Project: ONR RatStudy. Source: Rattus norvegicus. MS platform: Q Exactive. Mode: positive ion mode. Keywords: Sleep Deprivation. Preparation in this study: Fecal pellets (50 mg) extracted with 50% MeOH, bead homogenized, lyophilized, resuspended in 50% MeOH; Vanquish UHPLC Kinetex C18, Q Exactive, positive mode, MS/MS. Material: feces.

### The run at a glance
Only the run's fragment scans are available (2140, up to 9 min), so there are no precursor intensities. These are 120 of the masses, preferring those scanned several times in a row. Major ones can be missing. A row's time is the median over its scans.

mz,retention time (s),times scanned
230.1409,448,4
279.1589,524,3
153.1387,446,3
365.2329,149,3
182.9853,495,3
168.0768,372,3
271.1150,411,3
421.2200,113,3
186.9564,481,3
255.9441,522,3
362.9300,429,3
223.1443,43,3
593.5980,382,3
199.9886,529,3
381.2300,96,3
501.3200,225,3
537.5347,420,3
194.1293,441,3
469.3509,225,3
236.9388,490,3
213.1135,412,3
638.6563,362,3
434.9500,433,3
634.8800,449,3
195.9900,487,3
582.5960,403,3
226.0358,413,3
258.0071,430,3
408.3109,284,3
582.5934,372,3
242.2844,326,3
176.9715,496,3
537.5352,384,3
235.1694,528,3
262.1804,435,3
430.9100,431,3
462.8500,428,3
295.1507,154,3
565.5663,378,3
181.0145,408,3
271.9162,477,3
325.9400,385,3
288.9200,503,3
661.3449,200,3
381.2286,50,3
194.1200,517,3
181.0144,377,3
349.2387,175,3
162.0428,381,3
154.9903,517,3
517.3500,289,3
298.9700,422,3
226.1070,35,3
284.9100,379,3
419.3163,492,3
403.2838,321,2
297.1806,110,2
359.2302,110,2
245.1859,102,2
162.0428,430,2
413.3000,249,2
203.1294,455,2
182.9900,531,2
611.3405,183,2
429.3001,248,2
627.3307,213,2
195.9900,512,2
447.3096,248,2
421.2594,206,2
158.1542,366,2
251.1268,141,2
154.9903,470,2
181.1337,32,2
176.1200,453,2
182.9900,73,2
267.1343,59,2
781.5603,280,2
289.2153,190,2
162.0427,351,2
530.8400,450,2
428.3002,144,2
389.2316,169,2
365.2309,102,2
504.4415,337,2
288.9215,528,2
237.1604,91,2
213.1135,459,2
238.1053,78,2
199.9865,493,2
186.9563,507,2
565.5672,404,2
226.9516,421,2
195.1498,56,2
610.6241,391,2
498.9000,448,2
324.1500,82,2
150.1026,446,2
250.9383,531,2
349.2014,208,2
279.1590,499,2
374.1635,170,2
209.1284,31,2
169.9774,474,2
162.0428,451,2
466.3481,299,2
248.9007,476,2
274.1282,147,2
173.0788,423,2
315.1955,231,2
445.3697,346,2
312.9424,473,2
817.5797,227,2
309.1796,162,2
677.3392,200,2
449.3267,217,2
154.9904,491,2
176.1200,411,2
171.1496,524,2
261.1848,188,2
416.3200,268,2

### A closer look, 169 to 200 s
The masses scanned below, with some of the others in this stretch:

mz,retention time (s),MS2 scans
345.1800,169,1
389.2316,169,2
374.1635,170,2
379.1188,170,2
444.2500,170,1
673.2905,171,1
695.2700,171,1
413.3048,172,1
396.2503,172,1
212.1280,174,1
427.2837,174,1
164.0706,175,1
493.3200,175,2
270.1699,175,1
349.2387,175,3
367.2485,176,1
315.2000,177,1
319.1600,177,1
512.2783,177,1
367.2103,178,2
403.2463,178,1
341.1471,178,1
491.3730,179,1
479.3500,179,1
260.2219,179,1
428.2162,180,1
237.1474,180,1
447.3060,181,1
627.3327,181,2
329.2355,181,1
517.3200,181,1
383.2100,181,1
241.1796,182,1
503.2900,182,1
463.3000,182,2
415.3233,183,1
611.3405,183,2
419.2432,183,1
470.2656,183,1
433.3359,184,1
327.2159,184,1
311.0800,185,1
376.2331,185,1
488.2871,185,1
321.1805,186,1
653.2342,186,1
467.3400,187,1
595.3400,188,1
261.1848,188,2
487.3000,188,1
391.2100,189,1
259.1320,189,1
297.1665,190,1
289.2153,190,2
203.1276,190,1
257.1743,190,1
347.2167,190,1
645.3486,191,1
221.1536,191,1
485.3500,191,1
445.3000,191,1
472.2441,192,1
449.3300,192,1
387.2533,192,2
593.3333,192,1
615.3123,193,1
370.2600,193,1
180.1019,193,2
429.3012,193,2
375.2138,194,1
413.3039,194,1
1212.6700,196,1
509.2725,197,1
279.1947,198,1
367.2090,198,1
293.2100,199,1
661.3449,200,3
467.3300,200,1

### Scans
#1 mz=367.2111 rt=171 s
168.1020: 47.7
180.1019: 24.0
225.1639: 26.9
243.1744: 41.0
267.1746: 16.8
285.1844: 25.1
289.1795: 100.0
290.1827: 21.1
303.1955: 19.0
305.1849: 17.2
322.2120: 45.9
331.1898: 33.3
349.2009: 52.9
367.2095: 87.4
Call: Likely formula C20H30O6 ([M+H]+, ion C20H31O6+). This scan alone may not settle the call.
Peak formulas, by exact mass: 367.2095: C20H31O6+ (precursor) | 349.2009: C20H29O5+ loss of H2O | 331.1898: C20H27O4+ loss of 2 H2O | 322.2120: C19H30O4+• | 303.1955: C19H27O3+ loss of CH2O2 + H2O | 289.1795: C18H25O3+ loss of C2H6O3 | 285.1844: C19H25O2+ | 267.1746: C19H23O+ | 243.1744: C17H23O+ | 225.1639: C17H21+

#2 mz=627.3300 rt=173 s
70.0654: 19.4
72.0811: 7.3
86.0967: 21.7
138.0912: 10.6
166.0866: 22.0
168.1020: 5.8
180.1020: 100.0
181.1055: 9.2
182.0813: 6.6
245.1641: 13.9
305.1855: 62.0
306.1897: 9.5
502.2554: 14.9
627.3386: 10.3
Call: By mass alone: 86.0967 C5H12N+, 72.0811 C4H10N+, 70.0654 C4H8N+. Possible markers: 86.0967 (leucine or isoleucine immonium), 70.0654 (proline immonium).

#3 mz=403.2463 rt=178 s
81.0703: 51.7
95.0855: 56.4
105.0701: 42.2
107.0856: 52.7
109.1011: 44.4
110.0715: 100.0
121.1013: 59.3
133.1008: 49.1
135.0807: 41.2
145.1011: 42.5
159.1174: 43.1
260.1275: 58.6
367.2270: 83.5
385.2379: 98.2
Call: Losses from the precursor: H2O to 385.2379, 2 H2O to 367.2270. By mass alone: 159.1174 C12H15+, 145.1011 C11H13+, 133.1008 C10H13+, 121.1013 C9H13+, 109.1011 C8H13+, 107.0856 C8H11+, 105.0701 C8H9+, 95.0855 C7H11+, 81.0703 C6H9+.

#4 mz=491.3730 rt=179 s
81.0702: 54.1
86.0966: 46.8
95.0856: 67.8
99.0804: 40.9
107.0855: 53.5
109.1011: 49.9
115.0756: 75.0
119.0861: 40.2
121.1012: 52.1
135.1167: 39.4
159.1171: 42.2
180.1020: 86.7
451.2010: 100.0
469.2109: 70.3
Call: By mass alone: 159.1171 C12H15+, 135.1167 C10H15+, 121.1012 C9H13+, 119.0861 C9H11+, 109.1011 C8H13+, 107.0855 C8H11+, 95.0856 C7H11+, 86.0966 C5H12N+, 81.0702 C6H9+. Possible markers: 86.0966 (leucine or isoleucine immonium).

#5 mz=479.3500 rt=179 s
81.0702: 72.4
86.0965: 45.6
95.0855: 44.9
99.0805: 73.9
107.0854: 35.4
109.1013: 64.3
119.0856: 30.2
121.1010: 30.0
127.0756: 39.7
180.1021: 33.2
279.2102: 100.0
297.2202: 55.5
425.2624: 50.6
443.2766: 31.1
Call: By mass alone: 121.1010 C9H13+, 119.0856 C9H11+, 109.1013 C8H13+, 107.0854 C8H11+, 95.0855 C7H11+, 86.0965 C5H12N+, 81.0702 C6H9+. Possible markers: 86.0965 (leucine or isoleucine immonium).

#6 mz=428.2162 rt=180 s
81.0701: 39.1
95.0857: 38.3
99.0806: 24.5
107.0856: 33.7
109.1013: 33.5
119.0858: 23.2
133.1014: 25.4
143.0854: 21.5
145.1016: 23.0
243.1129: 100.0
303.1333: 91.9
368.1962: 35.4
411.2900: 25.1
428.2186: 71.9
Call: Losses from the precursor: C2H4O2 to 368.1962. By mass alone: 145.1016 C11H13+, 143.0854 C11H11+, 133.1014 C10H13+, 119.0858 C9H11+, 109.1013 C8H13+, 107.0856 C8H11+, 95.0857 C7H11+, 81.0701 C6H9+.

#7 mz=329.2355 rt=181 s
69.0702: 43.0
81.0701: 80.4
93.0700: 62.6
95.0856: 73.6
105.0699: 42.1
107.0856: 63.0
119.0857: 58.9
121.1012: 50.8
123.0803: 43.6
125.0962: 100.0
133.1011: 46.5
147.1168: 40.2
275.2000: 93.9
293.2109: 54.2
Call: By mass alone: 121.1012 C9H13+, 119.0857 C9H11+, 107.0856 C8H11+, 105.0699 C8H9+, 95.0856 C7H11+, 93.0700 C7H9+, 81.0701 C6H9+, 69.0702 C5H9+.

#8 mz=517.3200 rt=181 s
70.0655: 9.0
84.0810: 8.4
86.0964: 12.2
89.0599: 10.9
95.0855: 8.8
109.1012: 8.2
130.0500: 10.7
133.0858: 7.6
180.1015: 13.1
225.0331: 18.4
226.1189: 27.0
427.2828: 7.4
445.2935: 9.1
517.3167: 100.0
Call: By mass alone: 130.0500 C5H8NO3+, 109.1012 C8H13+, 95.0855 C7H11+, 89.0599 C4H9O2+, 86.0964 C5H12N+, 84.0810 C5H10N+, 70.0655 C4H8N+. Possible markers: 89.0599 (polyethylene glycol unit), 86.0964 (leucine or isoleucine immonium), 84.0810 (lysine or pipecolate immonium).

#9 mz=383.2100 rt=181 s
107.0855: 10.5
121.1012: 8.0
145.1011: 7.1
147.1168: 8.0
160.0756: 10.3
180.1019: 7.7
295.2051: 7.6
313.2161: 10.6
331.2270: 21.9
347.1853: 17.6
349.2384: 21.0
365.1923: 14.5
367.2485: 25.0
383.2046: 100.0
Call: By mass alone: 147.1168 C11H15+, 145.1011 C11H13+, 121.1012 C9H13+, 107.0855 C8H11+.

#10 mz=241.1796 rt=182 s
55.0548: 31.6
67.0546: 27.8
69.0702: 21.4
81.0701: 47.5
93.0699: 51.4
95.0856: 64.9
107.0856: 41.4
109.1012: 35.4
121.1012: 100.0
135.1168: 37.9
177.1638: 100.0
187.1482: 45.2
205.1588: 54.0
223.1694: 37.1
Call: Composition C14H25O3+; not identified further.
Peak formulas, by exact mass: 223.1694: C14H23O2+ loss of H2O | 205.1588: C14H21O+ loss of 2 H2O | 187.1482: C14H19+ loss of 3 H2O | 177.1638: C13H21+ loss of CH2O2 + H2O | 135.1168: C10H15+ | 121.1012: C9H13+ | 109.1012: C8H13+ | 107.0856: C8H11+ | 95.0856: C7H11+ | 93.0699: C7H9+ | 81.0701: C6H9+ | 69.0702: C5H9+ | 67.0546: C5H7+ | 55.0548: C4H7+

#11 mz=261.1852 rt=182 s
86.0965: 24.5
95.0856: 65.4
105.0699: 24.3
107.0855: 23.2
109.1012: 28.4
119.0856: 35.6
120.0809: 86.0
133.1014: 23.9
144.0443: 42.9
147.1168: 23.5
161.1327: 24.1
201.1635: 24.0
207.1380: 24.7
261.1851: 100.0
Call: Losses from the precursor: C2H4O2 to 201.1635. By mass alone: 161.1327 C12H17+, 147.1168 C11H15+, 133.1014 C10H13+, 119.0856 C9H11+, 109.1012 C8H13+, 107.0855 C8H11+, 105.0699 C8H9+, 95.0856 C7H11+, 86.0965 C5H12N+. Possible markers: 86.0965 (leucine or isoleucine immonium).

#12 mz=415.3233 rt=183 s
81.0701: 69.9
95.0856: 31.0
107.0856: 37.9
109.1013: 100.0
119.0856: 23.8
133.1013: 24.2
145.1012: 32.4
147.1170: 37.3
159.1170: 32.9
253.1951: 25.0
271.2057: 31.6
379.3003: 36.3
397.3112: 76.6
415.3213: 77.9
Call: Composition C27H43O3+; not identified further.
Peak formulas, by exact mass: 415.3213: C27H43O3+ (precursor) | 397.3112: C27H41O2+ loss of H2O | 379.3003: C27H39O+ loss of 2 H2O | 271.2057: C19H27O+ | 253.1951: C19H25+ | 159.1170: C12H15+ | 147.1170: C11H15+ | 145.1012: C11H13+ | 133.1013: C10H13+ | 119.0856: C9H11+ | 109.1013: C8H13+ | 107.0856: C8H11+ | 95.0856: C7H11+ | 81.0701: C6H9+

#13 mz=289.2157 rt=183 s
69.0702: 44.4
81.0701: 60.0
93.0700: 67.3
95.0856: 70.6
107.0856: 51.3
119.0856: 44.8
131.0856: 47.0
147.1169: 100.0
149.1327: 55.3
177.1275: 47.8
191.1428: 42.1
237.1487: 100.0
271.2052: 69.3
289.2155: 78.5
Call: Composition C19H29O2+; not identified further.
Peak formulas, by exact mass: 289.2155: C19H29O2+ (precursor) | 271.2052: C19H27O+ loss of H2O | 191.1428: C13H19O+ loss of C6H10O | 177.1275: C12H17O+ | 149.1327: C11H17+ | 147.1169: C11H15+ | 131.0856: C10H11+ | 119.0856: C9H11+ | 107.0856: C8H11+ | 95.0856: C7H11+ | 93.0700: C7H9+ | 81.0701: C6H9+ | 69.0702: C5H9+
Candidates, with the chance of each: 0.17 CC12CC(O)C3C(CCC4CC(O)CCC43C)C1CCC2=O as [M+H-H2O]+ | 0.13 Dehydroepiandrosterone, CC12CCC3C(CC=C4CC(O)CCC43C)C1CCC2=O as [M+H]+ | 0.08 CC12CC(=O)C3C(CCC4CCCCC43C)C1CCC2=O as [M+H]+ | 0.03 CC12CCCC1C1CCC3CC(=O)CCC3(C)C1C(=O)C2 as [M+H]+ (in silico) | 0.59 other

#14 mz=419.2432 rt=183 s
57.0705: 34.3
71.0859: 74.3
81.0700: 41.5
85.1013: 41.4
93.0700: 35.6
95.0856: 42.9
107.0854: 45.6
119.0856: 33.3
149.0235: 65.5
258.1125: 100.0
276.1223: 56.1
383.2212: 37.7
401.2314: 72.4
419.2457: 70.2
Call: Losses from the precursor: H2O to 401.2314, 2 H2O to 383.2212. By mass alone: 119.0856 C9H11+, 107.0854 C8H11+, 95.0856 C7H11+, 93.0700 C7H9+, 85.1013 C6H13+, 81.0700 C6H9+, 71.0859 C5H11+, 57.0705 C4H9+.

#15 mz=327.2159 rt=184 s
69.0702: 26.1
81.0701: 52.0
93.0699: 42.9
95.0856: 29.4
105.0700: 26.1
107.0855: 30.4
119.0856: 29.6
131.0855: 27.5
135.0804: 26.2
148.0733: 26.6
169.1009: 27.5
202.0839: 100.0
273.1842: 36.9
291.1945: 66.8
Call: Composition C18H31O5+; not identified further.
Peak formulas, by exact mass: 291.1945: C18H27O3+ loss of 2 H2O | 273.1842: C18H25O2+ loss of 3 H2O | 169.1009: C13H13+ | 135.0804: C9H11O+ | 131.0855: C10H11+ | 119.0856: C9H11+ | 107.0855: C8H11+ | 105.0700: C8H9+ | 95.0856: C7H11+ | 93.0699: C7H9+ | 81.0701: C6H9+ | 69.0702: C5H9+

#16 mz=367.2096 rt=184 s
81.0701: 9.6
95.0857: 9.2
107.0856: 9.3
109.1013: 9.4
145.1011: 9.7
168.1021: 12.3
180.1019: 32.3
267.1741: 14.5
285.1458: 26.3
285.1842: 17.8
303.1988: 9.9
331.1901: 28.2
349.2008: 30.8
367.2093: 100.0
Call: Best ion formula, uncertain: C20H31O6+. This scan alone may not settle the call.
Peak formulas, by exact mass: 367.2093: C20H31O6+ (precursor) | 349.2008: C20H29O5+ loss of H2O | 331.1901: C20H27O4+ loss of 2 H2O | 285.1842: C19H25O2+ | 267.1741: C19H23O+ | 145.1011: C11H13+ | 109.1013: C8H13+ | 107.0856: C8H11+ | 95.0857: C7H11+ | 81.0701: C6H9+

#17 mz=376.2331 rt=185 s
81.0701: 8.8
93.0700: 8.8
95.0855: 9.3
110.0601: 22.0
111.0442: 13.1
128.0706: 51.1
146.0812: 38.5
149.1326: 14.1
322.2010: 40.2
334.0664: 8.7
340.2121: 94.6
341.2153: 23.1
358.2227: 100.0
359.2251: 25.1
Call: Likely formula C18H33NO7 ([M+H]+, ion C18H34NO7+).
Peak formulas, by exact mass: 358.2227: C18H32NO6+ loss of H2O | 340.2121: C18H30NO5+ loss of 2 H2O | 322.2010: C18H28NO4+ loss of 3 H2O | 149.1326: C11H17+ | 146.0812: C6H12NO3+ | 128.0706: C6H10NO2+ | 111.0442: C6H7O2+ | 110.0601: C6H8NO+ | 95.0855: C7H11+ | 93.0700: C7H9+ | 81.0701: C6H9+

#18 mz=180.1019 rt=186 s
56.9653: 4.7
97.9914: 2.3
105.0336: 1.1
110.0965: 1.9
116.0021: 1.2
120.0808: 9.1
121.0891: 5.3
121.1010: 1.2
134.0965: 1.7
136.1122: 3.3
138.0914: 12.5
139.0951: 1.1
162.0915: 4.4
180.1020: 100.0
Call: Composition C10H14NO2+; not identified further.
Peak formulas, by exact mass: 180.1020: C10H14NO2+ (precursor) | 162.0915: C10H12NO+ loss of H2O | 138.0914: C8H12NO+ loss of C2H2O | 136.1122: C9H14N+ loss of CO2 | 134.0965: C9H12N+ loss of CH2O2 | 121.1010: C9H13+ loss of CHNO2 | 121.0891: C8H11N+• | 120.0808: C8H10N+ loss of C2H4O2 | 110.0965: C7H12N+ loss of C3H2O2 | 105.0336: C7H5O+ loss of C3H9NO

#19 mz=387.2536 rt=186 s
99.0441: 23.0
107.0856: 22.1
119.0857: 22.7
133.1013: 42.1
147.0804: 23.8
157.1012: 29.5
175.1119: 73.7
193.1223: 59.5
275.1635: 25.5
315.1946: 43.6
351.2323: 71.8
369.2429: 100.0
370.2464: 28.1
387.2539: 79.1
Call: Composition C24H35O4+; not identified further.
Peak formulas, by exact mass: 387.2539: C24H35O4+ (precursor) | 369.2429: C24H33O3+ loss of H2O | 351.2323: C24H31O2+ loss of 2 H2O | 315.1946: C20H27O3+ loss of C4H8O | 275.1635: C17H23O3+ | 193.1223: C12H17O2+ | 175.1119: C12H15O+ | 157.1012: C12H13+ | 147.0804: C10H11O+ | 133.1013: C10H13+ | 119.0857: C9H11+ | 107.0856: C8H11+ | 99.0441: C5H7O2+

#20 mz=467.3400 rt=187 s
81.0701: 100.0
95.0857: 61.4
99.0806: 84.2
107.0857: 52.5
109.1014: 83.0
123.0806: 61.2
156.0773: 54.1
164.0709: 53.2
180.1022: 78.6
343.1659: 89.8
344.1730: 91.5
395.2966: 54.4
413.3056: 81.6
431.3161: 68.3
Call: Likely formula C27H46O6 ([M+H]+, ion C27H47O6+). This scan alone may not settle the call.
Peak formulas, by exact mass: 431.3161: C27H43O4+ loss of 2 H2O | 413.3056: C27H41O3+ loss of 3 H2O | 395.2966: C27H39O2+ | 123.0806: C8H11O+ | 109.1014: C8H13+ | 107.0857: C8H11+ | 99.0806: C6H11O+ | 95.0857: C7H11+ | 81.0701: C6H9+

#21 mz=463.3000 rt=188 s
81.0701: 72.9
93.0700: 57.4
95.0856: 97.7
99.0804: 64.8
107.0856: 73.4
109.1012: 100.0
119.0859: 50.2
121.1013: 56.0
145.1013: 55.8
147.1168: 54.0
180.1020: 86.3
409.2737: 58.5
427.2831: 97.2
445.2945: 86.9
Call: Formula candidates: C22H43N2O8+, score 0.09. By mass alone: 147.1168 C11H15+, 145.1013 C11H13+, 121.1013 C9H13+, 119.0859 C9H11+, 109.1012 C8H13+, 107.0856 C8H11+, 95.0856 C7H11+, 93.0700 C7H9+, 81.0701 C6H9+.

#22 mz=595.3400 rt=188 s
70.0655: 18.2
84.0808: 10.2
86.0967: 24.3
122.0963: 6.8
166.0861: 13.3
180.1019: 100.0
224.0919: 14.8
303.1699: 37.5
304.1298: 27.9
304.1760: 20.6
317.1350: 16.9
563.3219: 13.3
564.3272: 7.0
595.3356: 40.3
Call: By mass alone: 122.0963 C8H12N+, 86.0967 C5H12N+, 84.0808 C5H10N+, 70.0655 C4H8N+. Possible markers: 86.0967 (leucine or isoleucine immonium), 70.0655 (proline immonium).

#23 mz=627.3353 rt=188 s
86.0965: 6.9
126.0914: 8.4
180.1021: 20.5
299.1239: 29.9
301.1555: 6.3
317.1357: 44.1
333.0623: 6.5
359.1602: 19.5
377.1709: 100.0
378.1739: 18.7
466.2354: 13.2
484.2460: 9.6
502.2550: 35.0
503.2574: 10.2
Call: Likely formula C33H46N4O8 ([M+H]+, ion C33H47N4O8+).
Peak formulas, by exact mass: 502.2550: C26H36N3O7+ | 377.1709: C19H25N2O6+ | 359.1602: C19H23N2O5+ | 317.1357: C13H21N2O7+ | 301.1555: C17H21N2O3+ | 299.1239: C13H19N2O6+ | 180.1021: C10H14NO2+ | 126.0914: C7H12NO+ | 86.0965: C5H12N+

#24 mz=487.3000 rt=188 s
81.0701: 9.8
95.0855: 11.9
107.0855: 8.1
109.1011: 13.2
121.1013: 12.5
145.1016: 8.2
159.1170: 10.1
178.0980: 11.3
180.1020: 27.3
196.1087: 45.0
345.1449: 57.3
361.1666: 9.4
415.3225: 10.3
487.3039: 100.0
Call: Best ion formula, uncertain: C25H39N6O4+. This scan alone may not settle the call.
Peak formulas, by exact mass: 487.3039: C25H39N6O4+ (precursor) | 345.1449: C16H19N5O4+• | 196.1087: C9H14N3O2+ | 180.1020: C10H14NO2+ | 178.0980: C9H12N3O+ | 159.1170: C12H15+ | 145.1016: C11H13+ | 121.1013: C9H13+ | 109.1011: C8H13+ | 107.0855: C8H11+ | 95.0855: C7H11+ | 81.0701: C6H9+

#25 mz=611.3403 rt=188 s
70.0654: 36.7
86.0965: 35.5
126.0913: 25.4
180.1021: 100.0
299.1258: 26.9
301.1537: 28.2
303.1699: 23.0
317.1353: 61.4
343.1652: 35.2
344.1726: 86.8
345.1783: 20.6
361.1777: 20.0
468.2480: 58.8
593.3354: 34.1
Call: Likely formula C33H46N4O7 ([M+H]+, ion C33H47N4O7+).
Peak formulas, by exact mass: 593.3354: C33H45N4O6+ loss of H2O | 468.2480: C26H34N3O5+ | 343.1652: C19H23N2O4+ | 317.1353: C13H21N2O7+ | 303.1699: C17H23N2O3+ | 301.1537: C17H21N2O3+ | 180.1021: C10H14NO2+ | 126.0913: C7H12NO+ | 86.0965: C5H12N+ | 70.0654: C4H8N+

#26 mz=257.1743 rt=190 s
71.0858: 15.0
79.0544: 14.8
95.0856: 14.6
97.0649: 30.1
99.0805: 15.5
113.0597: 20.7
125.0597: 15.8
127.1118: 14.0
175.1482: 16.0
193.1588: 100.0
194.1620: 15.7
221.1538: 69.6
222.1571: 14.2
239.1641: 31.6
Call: Composition C14H25O4+; not identified further.
Peak formulas, by exact mass: 239.1641: C14H23O3+ loss of H2O | 221.1538: C14H21O2+ loss of 2 H2O | 193.1588: C13H21O+ loss of CH2O2 + H2O | 175.1482: C13H19+ | 127.1118: C8H15O+ | 125.0597: C7H9O2+ | 113.0597: C6H9O2+ | 99.0805: C6H11O+ | 97.0649: C6H9O+ | 95.0856: C7H11+ | 79.0544: C6H7+ | 71.0858: C5H11+

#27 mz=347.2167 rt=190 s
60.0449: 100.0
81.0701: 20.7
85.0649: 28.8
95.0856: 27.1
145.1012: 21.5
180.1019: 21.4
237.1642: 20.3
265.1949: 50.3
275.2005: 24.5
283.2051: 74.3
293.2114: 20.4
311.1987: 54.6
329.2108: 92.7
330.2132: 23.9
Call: By mass alone: 145.1012 C11H13+, 95.0856 C7H11+, 81.0701 C6H9+, 60.0449 C2H6NO+.

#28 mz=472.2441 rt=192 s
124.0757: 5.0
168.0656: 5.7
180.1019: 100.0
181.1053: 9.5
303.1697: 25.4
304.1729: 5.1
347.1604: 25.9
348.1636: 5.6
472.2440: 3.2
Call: Best ion formula, uncertain: C25H34N3O6+. Another ion of the same compound would help confirm this.
Peak formulas, by exact mass: 472.2440: C25H34N3O6+ (precursor) | 347.1604: C18H23N2O5+ | 303.1697: C17H23N2O3+ | 180.1019: C10H14NO2+ | 168.0656: C8H10NO3+ | 124.0757: C7H10NO+

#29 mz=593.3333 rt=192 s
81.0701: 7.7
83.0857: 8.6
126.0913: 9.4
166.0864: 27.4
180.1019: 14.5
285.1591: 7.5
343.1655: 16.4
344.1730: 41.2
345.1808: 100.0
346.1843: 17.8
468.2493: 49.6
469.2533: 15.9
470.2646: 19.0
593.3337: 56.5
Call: Tentatively Urobilinogen, CCC1=C(C)C(Cc2[nH]c(Cc3[nH]c(CC4NC(=O)C(C)=C4CC)c(C)c3CCC(=O)O)c(CCC(=O)O)c2C)NC1=O (C33H44N4O6, [M+H]+). Class: Tetrapyrroles and derivatives.
Peak formulas, by exact mass: 593.3337: C33H45N4O6+ (precursor) | 470.2646: C26H36N3O5+ | 468.2493: C26H34N3O5+ | 345.1808: C19H25N2O4+ | 344.1730: C19H24N2O4+• | 343.1655: C19H23N2O4+ | 285.1591: C17H21N2O2+ | 180.1019: C10H14NO2+ | 166.0864: C9H12NO2+ | 126.0913: C7H12NO+ | 83.0857: C6H11+ | 81.0701: C6H9+
Candidates for C33H44N4O6 [M+H]+, with the chance of each: 0.53 Urobilinogen, CCC1=C(C)C(Cc2[nH]c(Cc3[nH]c(CC4NC(=O)C(C)=C4CC)c(C)c3CCC(=O)O)c(CCC(=O)O)c2C)NC1=O | 0.47 other

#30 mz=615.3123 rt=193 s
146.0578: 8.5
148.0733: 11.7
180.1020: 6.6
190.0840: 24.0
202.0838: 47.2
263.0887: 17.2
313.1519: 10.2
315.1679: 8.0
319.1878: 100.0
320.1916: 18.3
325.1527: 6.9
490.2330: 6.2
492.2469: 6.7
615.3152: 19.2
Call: Comes out with scan 29, and together they fit one molecule, C33H44N4O6, as [M+H]+ there and [M+Na]+ here. So this ion is probably C33H44N4NaO6+.
Peak formulas, by exact mass: 615.3152: C33H44N4NaO6+ (precursor) | 190.0840: C9H13NNaO2+ | 180.1020: C10H14NO2+ | 148.0733: C7H11NNaO+ | 146.0578: C7H9NNaO+
Candidates for C33H44N4O6 [M+Na]+, with the chance of each: 0.50 Urobilinogen, CCC1=C(C)C(Cc2[nH]c(Cc3[nH]c(CC4NC(=O)C(C)=C4CC)c(C)c3CCC(=O)O)c(CCC(=O)O)c2C)NC1=O | 0.06 CCC1=C(C)C(Cc2[nH]c(Cc3[nH]c(CC4NC(=O)C(CC)=C4C)c(C)c3CCC(=O)O)c(CCC(=O)O)c2C)NC1=O | 0.44 other

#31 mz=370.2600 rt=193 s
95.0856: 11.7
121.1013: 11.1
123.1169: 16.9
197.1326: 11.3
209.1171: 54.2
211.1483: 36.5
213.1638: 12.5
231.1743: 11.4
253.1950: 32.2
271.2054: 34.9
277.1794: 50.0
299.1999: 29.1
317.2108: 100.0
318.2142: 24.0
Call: Likely formula C20H32O5 ([M+NH4]+, ion C20H36NO5+).
Peak formulas, by exact mass: 317.2108: C20H29O3+ loss of 2 H2O + NH3 | 299.1999: C20H27O2+ | 277.1794: C17H25O3+ | 271.2054: C19H27O+ | 253.1950: C19H25+ | 209.1171: C12H17O3+ | 197.1326: C15H17+ | 123.1169: C9H15+ | 121.1013: C9H13+ | 95.0856: C7H11+

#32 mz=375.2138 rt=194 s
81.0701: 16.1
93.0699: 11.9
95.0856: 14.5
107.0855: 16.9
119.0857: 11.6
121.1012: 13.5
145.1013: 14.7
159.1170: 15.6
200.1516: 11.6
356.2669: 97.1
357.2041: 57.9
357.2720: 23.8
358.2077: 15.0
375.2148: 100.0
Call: Appears at about the same time as scan 31, and the two masses fit one molecule, C20H32O5, as [M+NH4]+ there and [M+Na]+ here. So this ion is probably C20H32NaO5+.
Peak formulas, by exact mass: 375.2148: C20H32NaO5+ (precursor) | 357.2041: C20H30NaO4+ loss of H2O | 159.1170: C12H15+ | 145.1013: C11H13+ | 121.1012: C9H13+ | 119.0857: C9H11+ | 107.0855: C8H11+ | 95.0856: C7H11+ | 93.0699: C7H9+ | 81.0701: C6H9+

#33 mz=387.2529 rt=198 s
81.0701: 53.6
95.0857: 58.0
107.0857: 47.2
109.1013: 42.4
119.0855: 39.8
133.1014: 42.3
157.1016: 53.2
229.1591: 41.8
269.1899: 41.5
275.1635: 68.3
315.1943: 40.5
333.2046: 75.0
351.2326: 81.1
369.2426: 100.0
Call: Composition C24H35O4+; not identified further.
Peak formulas, by exact mass: 369.2426: C24H33O3+ loss of H2O | 351.2326: C24H31O2+ loss of 2 H2O | 333.2046: C20H29O4+ loss of C4H6 | 315.1943: C20H27O3+ loss of C4H8O | 275.1635: C17H23O3+ | 269.1899: C19H25O+ | 229.1591: C16H21O+ | 157.1016: C12H13+ | 133.1014: C10H13+ | 119.0855: C9H11+ | 109.1013: C8H13+ | 107.0857: C8H11+ | 95.0857: C7H11+ | 81.0701: C6H9+

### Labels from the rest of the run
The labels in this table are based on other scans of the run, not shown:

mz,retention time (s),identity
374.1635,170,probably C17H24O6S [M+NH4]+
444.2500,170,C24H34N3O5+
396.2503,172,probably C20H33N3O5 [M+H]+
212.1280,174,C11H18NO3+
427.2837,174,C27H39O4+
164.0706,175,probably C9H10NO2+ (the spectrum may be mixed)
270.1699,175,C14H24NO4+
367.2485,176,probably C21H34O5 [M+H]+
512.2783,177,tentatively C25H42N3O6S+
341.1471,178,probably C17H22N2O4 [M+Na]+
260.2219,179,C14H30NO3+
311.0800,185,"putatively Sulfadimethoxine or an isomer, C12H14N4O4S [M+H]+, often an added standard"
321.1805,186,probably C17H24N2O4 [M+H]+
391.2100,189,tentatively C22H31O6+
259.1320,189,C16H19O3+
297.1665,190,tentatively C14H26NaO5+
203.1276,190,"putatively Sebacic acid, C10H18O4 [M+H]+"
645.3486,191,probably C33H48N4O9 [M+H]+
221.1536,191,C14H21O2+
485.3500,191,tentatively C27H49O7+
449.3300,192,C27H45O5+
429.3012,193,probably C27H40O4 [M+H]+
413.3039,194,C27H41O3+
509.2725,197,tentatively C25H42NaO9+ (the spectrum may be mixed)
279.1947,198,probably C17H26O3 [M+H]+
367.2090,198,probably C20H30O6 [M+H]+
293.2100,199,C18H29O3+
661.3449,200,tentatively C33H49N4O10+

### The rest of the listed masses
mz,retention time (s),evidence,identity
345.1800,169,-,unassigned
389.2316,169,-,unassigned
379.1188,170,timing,probably [M+Na]+ of the molecule that gives 374.1635 (C17H24O6S)
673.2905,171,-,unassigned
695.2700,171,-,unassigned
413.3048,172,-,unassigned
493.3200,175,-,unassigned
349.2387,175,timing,probably [M+H-H2O]+ of the molecule that gives 367.2485 (C21H34O5)
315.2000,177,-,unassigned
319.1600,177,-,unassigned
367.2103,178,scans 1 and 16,probably C20H30O6 [M+H]+
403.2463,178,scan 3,unassigned
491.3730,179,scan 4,unassigned
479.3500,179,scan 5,unassigned
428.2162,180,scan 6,unassigned
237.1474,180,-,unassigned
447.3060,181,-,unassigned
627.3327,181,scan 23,probably C33H46N4O8 [M+H]+
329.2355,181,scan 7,unassigned
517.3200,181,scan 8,unassigned
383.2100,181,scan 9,unassigned
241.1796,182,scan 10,C14H25O3+
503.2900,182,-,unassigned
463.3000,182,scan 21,unassigned
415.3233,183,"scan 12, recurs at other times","C27H43O3+ (perhaps background, or a peak's tail)"
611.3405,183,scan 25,probably C33H46N4O7 [M+H]+
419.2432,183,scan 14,unassigned
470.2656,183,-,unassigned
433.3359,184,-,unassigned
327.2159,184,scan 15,C18H31O5+
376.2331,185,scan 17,probably C18H33NO7 [M+H]+
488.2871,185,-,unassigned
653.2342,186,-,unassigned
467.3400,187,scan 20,probably C27H46O6 [M+H]+
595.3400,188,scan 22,unassigned
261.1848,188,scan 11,unassigned
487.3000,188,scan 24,tentatively C25H39N6O4+
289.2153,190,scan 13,C19H29O2+
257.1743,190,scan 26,C14H25O4+
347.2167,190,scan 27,unassigned
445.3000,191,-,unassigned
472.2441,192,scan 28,tentatively C25H34N3O6+
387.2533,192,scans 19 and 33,C24H35O4+
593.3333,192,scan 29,"tentatively Urobilinogen, C33H44N4O6 [M+H]+"
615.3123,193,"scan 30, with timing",probably [M+Na]+ of the molecule that gives 593.3333 (tentatively Urobilinogen)
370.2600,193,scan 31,probably C20H32O5 [M+NH4]+
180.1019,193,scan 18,C10H14NO2+
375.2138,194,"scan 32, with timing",probably [M+Na]+ of the molecule that gives 370.2600 (C20H32O5)
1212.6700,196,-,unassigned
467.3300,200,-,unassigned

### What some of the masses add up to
- At 170 s, 2 masses probably come from one molecule, C17H24O6S: 374.1635 [M+NH4]+ and 379.1188 [M+Na]+.
- At 176 s, 2 masses probably come from one molecule, C21H34O5: 367.2485 [M+H]+ and 349.2387 [M+H-H2O]+.
- At 192 s, 2 masses probably come from one molecule, tentatively Urobilinogen (C33H44N4O6): 593.3333 [M+H]+ and 615.3123 [M+Na]+.
- At 193 s, 2 masses probably come from one molecule, C20H32O5: 370.2600 [M+NH4]+ and 375.2138 [M+Na]+.